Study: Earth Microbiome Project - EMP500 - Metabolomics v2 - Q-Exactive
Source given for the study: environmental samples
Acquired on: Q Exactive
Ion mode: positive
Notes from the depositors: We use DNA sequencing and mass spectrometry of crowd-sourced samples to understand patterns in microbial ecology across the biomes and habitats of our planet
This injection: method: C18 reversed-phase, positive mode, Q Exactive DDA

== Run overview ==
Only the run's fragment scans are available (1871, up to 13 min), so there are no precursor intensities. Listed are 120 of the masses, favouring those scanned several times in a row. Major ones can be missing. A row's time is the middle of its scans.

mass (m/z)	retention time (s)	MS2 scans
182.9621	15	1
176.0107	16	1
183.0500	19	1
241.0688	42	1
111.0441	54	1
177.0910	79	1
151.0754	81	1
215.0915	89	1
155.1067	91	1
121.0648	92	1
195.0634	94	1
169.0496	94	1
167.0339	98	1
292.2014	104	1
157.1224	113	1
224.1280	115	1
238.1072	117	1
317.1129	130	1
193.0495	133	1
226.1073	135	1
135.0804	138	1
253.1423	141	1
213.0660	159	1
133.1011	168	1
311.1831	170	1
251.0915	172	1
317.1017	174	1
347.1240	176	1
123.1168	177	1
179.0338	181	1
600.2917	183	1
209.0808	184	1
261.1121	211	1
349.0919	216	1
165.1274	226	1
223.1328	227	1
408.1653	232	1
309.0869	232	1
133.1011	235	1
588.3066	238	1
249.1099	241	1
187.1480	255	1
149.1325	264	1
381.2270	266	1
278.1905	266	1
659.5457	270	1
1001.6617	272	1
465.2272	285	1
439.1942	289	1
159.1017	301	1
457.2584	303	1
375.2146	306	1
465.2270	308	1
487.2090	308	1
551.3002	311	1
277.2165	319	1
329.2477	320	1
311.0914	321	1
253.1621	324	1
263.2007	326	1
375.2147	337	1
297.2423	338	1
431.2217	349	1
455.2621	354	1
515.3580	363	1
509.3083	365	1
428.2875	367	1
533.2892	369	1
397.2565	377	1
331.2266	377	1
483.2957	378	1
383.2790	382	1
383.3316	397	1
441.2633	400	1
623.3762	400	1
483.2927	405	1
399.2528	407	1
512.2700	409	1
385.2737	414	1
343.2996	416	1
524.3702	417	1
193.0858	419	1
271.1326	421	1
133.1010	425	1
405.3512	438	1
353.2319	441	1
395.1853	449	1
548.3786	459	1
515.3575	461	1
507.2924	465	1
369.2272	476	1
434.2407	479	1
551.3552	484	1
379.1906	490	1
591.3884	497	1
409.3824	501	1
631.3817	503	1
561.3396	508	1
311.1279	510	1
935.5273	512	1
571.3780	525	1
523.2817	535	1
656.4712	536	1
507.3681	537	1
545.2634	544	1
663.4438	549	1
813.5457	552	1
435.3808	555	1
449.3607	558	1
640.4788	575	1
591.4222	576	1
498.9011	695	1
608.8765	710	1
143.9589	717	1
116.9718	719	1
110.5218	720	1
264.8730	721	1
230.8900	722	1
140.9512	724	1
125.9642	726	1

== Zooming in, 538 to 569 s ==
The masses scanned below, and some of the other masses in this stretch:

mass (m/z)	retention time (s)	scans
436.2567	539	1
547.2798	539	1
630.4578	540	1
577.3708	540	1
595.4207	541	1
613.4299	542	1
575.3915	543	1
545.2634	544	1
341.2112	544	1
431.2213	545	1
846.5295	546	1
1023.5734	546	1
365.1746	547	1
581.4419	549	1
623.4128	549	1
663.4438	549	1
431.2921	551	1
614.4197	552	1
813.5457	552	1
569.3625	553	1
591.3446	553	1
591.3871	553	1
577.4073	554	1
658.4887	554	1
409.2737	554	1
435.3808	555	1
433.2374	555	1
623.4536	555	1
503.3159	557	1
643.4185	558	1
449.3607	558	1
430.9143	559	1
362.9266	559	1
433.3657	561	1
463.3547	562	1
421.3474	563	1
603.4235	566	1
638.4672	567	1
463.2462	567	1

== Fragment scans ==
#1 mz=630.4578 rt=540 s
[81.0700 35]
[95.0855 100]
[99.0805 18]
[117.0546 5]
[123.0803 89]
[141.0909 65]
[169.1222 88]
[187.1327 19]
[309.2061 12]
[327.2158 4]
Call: Tentative formulas, best first: C34H64NO9+, score 0.78. If right, neutral C34H60O9, [M+NH4]+. Assuming C34H64NO9+: peaks explained: 327.2158 C18H31O5+, 309.2061 C18H29O4+, 187.1327 C10H19O3+, 169.1222 C10H17O2+, 141.0909 C8H13O2+, 123.0803 C8H11O+, 117.0546 C5H9O3+, 99.0805 C6H11O+, 95.0855 C7H11+, 81.0700 C6H9+.

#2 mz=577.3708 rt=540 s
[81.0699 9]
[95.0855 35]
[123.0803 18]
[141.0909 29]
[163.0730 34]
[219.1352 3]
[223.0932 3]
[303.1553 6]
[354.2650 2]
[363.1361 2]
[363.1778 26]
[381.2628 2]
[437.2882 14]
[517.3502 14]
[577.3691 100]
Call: Precursor loses C2H4O2 to 517.3502. Small ions: 141.0909 C8H13O2+, 123.0803 C8H11O+, 95.0855 C7H11+, 81.0699 C6H9+.

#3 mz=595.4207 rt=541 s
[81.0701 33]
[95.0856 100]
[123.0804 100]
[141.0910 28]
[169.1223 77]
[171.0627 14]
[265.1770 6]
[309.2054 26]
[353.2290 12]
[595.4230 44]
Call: Small ions: 169.1223 C10H17O2+, 141.0910 C8H13O2+, 123.0804 C8H11O+, 95.0856 C7H11+, 81.0701 C6H9+.

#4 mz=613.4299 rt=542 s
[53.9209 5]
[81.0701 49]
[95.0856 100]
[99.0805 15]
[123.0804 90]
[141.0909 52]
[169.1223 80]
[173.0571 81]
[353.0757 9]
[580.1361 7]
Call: Small ions: 169.1223 C10H17O2+, 141.0909 C8H13O2+, 123.0804 C8H11O+, 99.0805 C6H11O+, 95.0856 C7H11+, 81.0701 C6H9+. Tentative formulas, best first: C33H58N4NaO5+, score 0.17.

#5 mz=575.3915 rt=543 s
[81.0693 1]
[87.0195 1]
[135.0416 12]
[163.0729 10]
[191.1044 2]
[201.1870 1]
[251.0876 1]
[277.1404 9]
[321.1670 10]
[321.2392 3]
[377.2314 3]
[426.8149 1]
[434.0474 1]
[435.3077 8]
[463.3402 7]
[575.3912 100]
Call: Tentative formulas, best first: C32H56NaO7+, score 0.60. If right, neutral C32H56O7, [M+Na]+. Assuming C32H56NaO7+: assigned ions: 435.3077 C24H44NaO5+, 377.2314 C22H33O5+, 321.2392 C18H34NaO3+, 321.1670 C16H26NaO5+, 277.1404 C14H22NaO4+, 191.1044 C10H16NaO2+, 163.0729 C8H12NaO2+, 135.0416 C6H8NaO2+, 81.0693 C6H9+.

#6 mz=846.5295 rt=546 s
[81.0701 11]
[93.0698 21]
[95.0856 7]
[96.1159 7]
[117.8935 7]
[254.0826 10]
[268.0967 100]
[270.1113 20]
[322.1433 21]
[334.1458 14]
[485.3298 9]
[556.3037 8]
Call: Small ions: 95.0856 C7H11+, 93.0698 C7H9+, 81.0701 C6H9+.

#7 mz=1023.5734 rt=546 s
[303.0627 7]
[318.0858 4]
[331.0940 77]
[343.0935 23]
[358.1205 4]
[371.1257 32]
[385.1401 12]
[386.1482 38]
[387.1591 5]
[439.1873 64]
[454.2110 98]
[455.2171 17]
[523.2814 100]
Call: Ion formula probably C66H80NaO8+. This ion alone may not settle the call.
Annotated peaks:
- 303.0627 C17H12NaO4+
- 331.0940 C19H16NaO4+
- 343.0935 C20H16NaO4+
- 371.1257 C22H20NaO4+
- 385.1401 C23H22NaO4+
- 386.1482 C23H23NaO4+•
- 387.1591 C25H23O4+
- 439.1873 C27H28NaO4+
- 454.2110 C28H31NaO4+•

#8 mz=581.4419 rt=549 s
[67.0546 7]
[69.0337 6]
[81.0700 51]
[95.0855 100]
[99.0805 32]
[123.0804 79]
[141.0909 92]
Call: Tentative formulas, best first: C34H61O7+, score 0.74. If right, neutral C34H60O7, [M+H]+. Assuming C34H61O7+: assigned ions: 141.0909 C8H13O2+, 123.0804 C8H11O+, 99.0805 C6H11O+, 95.0855 C7H11+, 81.0700 C6H9+, 69.0337 C4H5O+, 67.0546 C5H7+.

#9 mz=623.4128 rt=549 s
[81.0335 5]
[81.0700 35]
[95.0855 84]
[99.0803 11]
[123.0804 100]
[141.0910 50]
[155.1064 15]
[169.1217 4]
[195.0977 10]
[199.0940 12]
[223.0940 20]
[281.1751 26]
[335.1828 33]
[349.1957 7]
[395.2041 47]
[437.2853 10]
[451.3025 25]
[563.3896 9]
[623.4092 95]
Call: Small ions: 155.1064 C9H15O2+, 141.0910 C8H13O2+, 123.0804 C8H11O+, 99.0803 C6H11O+, 95.0855 C7H11+, 81.0700 C6H9+, 81.0335 C5H5O+.

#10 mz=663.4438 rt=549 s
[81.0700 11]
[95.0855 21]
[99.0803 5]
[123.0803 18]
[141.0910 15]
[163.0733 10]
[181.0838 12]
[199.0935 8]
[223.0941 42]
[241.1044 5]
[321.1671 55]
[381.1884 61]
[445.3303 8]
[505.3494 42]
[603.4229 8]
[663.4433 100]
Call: Likely formula C36H64O9 ([M+Na]+, ion C36H64NaO9+).
Annotated peaks:
- 81.0700 C6H9+
- 95.0855 C7H11+
- 99.0803 C6H11O+
- 123.0803 C8H11O+
- 141.0910 C8H13O2+
- 163.0733 C8H12NaO2+
- 181.0838 C8H14NaO3+
- 199.0935 C8H16NaO4+
- 223.0941 C10H16NaO4+
- 241.1044 C10H18NaO5+
- 321.1671 C16H26NaO5+
- 381.1884 C18H30NaO7+
- 505.3494 C28H50NaO6+
- 603.4229 C34H60NaO7+ loss of C2H4O2
- 663.4433 C36H64NaO9+ (precursor)

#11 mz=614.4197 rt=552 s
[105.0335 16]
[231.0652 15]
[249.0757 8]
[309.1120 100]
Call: Tentative formulas, best first: C40H56NO4+, score 0.47.

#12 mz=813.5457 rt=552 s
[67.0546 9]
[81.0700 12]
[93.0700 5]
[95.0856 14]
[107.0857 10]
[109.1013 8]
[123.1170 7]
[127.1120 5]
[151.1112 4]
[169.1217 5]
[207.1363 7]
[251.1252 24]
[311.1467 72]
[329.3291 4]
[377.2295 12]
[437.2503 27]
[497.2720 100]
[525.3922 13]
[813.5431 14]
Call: Small ions: 123.1170 C9H15+, 109.1013 C8H13+, 107.0857 C8H11+, 95.0856 C7H11+, 93.0700 C7H9+, 81.0700 C6H9+, 67.0546 C5H7+.

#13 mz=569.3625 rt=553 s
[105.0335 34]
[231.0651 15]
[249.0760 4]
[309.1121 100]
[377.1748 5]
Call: Ion formula C38H49O4+; adduct and structure open.
Annotated peaks:
- 105.0335 C7H5O+
- 231.0651 C13H11O4+
- 309.1121 C19H17O4+
- 377.1748 C24H25O4+

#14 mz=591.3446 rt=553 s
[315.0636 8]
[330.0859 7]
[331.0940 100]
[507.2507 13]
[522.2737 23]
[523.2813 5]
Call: Ion formula probably C38H48NaO4+.
Annotated peaks:
- 315.0636 C18H12NaO4+
- 331.0940 C19H16NaO4+
- 507.2507 C32H36NaO4+ loss of C6H12
- 522.2737 C33H39NaO4+•
- 523.2813 C33H40NaO4+ loss of C5H8

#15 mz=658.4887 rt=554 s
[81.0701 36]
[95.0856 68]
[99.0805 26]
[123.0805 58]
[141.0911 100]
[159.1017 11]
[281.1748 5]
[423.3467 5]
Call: Elutes with scan 10, and the two masses fit one molecule, C36H64O9, as [M+Na]+ there and [M+NH4]+ here. The ion is then C36H68NO9+.
Annotated peaks:
- 81.0701 C6H9+
- 95.0856 C7H11+
- 99.0805 C6H11O+
- 123.0805 C8H11O+
- 141.0911 C8H13O2+
- 159.1017 C8H15O3+
- 281.1748 C16H25O4+
- 423.3467 C26H47O4+

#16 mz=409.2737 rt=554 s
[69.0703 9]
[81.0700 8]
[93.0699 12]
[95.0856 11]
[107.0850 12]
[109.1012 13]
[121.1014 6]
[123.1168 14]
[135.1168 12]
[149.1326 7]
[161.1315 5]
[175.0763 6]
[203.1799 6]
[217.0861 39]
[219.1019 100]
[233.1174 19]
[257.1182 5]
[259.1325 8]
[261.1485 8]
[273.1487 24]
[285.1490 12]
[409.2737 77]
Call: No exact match. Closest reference: 4-hydroxy-3-[(2E,6E)-4-hydroxy-3,7,11-trimethyldodeca-2,6,10-trienyl]benzoic acid, CC(C)=CCCC(C)=CCC(O)C(C)=CCc1cc(C(=O)O)ccc1O ([M+H-H2O]+ 341.2111), shifted by +68.0626 (+C5H8). (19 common, 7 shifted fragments) That gives C27H37O3+. The formula is firmer than the structure.
Annotated peaks:
- 69.0703 C5H9+
- 81.0700 C6H9+
- 93.0699 C7H9+
- 95.0856 C7H11+
- 107.0850 C8H11+
- 109.1012 C8H13+
- 123.1168 C9H15+
- 135.1168 C10H15+
- 149.1326 C11H17+
- 161.1315 C12H17+
- 203.1799 C15H23+
- 217.0861 C13H13O3+
- 219.1019 C13H15O3+
- 233.1174 C14H17O3+
- 257.1182 C16H17O3+
- 259.1325 C16H19O3+
- 261.1485 C16H21O3+
- 285.1490 C18H21O3+
- 409.2737 C27H37O3+ (precursor)

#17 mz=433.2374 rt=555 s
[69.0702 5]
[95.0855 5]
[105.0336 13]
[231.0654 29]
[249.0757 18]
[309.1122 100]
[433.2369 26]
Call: Likely formula C28H32O4 ([M+H]+, ion C28H33O4+).
Ranked candidates for C28H32O4 [M+H]+:
- C=C(C)C(CC=C(C)C)Cc1c(O)c2c(c(C(=O)c3ccccc3)c1O)OC(C)(C)C=C2 (in silico), p=0.04
- CC(C)=CCCC(C)=CCc1c(O)c2c(c(C(=O)c3ccccc3)c1O)OC(C)(C)C=C2 (in silico), p=0.04
- CC(C)=CCCC(C)=CCc1c(O)c(C(=O)c2ccccc2)c(O)c2c1OC(C)(C)C=C2 (in silico), p=0.03
- other, p=0.89
Annotated peaks:
- 69.0702 C5H9+
- 95.0855 C7H11+
- 105.0336 C7H5O+
- 231.0654 C13H11O4+
- 309.1122 C19H17O4+
- 433.2369 C28H33O4+ (precursor)

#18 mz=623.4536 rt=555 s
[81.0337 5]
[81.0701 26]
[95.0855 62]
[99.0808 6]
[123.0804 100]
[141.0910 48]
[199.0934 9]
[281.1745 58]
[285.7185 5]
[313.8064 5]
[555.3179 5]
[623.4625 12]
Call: Small ions: 141.0910 C8H13O2+, 123.0804 C8H11O+, 99.0808 C6H11O+, 95.0855 C7H11+, 81.0701 C6H9+, 81.0337 C5H5O+. Tentative formulas, best first: C36H63O8+, score 0.24.

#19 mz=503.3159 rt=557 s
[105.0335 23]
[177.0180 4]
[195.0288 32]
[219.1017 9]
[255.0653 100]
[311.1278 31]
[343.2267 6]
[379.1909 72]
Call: Ion formula probably C33H43O4+.
Annotated peaks:
- 105.0335 C7H5O+
- 177.0180 C9H5O4+
- 219.1017 C13H15O3+
- 255.0653 C15H11O4+
- 311.1278 C19H19O4+
- 343.2267 C22H31O3+
- 379.1909 C24H27O4+

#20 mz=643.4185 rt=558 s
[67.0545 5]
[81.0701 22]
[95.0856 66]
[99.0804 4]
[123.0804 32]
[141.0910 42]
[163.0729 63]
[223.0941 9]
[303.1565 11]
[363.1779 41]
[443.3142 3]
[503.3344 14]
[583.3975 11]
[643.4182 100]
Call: Likely formula C36H60O8 ([M+Na]+, ion C36H60NaO8+).
Annotated peaks:
- 67.0545 C5H7+
- 81.0701 C6H9+
- 95.0856 C7H11+
- 99.0804 C6H11O+
- 123.0804 C8H11O+
- 141.0910 C8H13O2+
- 163.0729 C8H12NaO2+
- 223.0941 C10H16NaO4+
- 303.1565 C16H24NaO4+
- 363.1779 C18H28NaO6+
- 503.3344 C28H48NaO6+
- 583.3975 C34H56NaO6+ loss of C2H4O2
- 643.4182 C36H60NaO8+ (precursor)

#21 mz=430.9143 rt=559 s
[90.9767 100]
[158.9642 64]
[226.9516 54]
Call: Reads as salt cluster ion.

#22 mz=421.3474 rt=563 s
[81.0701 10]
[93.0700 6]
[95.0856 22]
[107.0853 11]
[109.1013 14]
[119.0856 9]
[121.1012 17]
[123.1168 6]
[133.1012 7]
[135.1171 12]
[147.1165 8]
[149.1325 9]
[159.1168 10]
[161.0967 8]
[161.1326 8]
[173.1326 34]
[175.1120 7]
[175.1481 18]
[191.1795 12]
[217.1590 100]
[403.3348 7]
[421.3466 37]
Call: Ion formula C30H45O+; adduct and structure open.
Annotated peaks:
- 81.0701 C6H9+
- 93.0700 C7H9+
- 95.0856 C7H11+
- 107.0853 C8H11+
- 109.1013 C8H13+
- 119.0856 C9H11+
- 123.1168 C9H15+
- 133.1012 C10H13+
- 135.1171 C10H15+
- 147.1165 C11H15+
- 149.1325 C11H17+
- 159.1168 C12H15+
- 161.0967 C11H13O+
- 161.1326 C12H17+
- 173.1326 C13H17+
- 175.1120 C12H15O+
- 175.1481 C13H19+
- 191.1795 C14H23+
- 217.1590 C15H21O+
- 403.3348 C30H43+ loss of H2O
- 421.3466 C30H45O+ (precursor)

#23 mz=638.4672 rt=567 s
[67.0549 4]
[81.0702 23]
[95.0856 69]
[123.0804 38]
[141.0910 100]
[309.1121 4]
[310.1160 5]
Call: Small ions: 141.0910 C8H13O2+, 123.0804 C8H11O+, 95.0856 C7H11+, 81.0702 C6H9+.

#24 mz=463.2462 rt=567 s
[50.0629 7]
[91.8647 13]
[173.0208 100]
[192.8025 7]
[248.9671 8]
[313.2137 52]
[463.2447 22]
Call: Tentative formulas, best first: C22H40O8P+, score 0.12.

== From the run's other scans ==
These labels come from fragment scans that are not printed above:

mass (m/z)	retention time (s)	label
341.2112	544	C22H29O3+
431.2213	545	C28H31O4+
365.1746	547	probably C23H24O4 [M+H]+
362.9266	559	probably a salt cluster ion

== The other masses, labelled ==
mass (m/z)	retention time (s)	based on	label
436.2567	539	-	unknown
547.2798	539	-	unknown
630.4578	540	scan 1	unknown
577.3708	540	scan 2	unknown
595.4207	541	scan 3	unknown
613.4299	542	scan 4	unknown
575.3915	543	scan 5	unknown
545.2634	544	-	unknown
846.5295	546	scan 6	unknown
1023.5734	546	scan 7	tentatively C66H80NaO8+
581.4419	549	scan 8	unknown
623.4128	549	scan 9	unknown
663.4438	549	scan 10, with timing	probably [M+Na]+ of the molecule that gives 658.4887 (C36H64O9)
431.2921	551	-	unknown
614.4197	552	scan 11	unknown
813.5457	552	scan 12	unknown
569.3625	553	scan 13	C38H49O4+
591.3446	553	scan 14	tentatively C38H48NaO4+
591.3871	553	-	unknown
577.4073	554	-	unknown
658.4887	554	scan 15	probably C36H64O9 [M+NH4]+
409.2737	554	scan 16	C27H37O3+
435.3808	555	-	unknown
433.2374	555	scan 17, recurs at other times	probably C28H32O4 [M+H]+ (perhaps background, or a peak's tail)
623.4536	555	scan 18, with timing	probably [M+H-H2O]+ of the molecule that gives 658.4887 (C36H64O9)
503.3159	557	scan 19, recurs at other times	tentatively C33H43O4+ (perhaps background, or a peak's tail)
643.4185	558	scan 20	probably C36H60O8 [M+Na]+
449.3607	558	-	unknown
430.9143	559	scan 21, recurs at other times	probably a salt cluster ion (perhaps background, or a peak's tail)
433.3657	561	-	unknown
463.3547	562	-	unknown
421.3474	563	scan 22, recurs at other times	C30H45O+ (perhaps background, or a peak's tail)
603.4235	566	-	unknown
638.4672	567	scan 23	unknown
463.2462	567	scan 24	unknown

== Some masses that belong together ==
- At 554 s, 3 masses probably come from one molecule, C36H64O9: 658.4887 [M+NH4]+, 663.4438 [M+Na]+ and 623.4536 [M+H-H2O]+.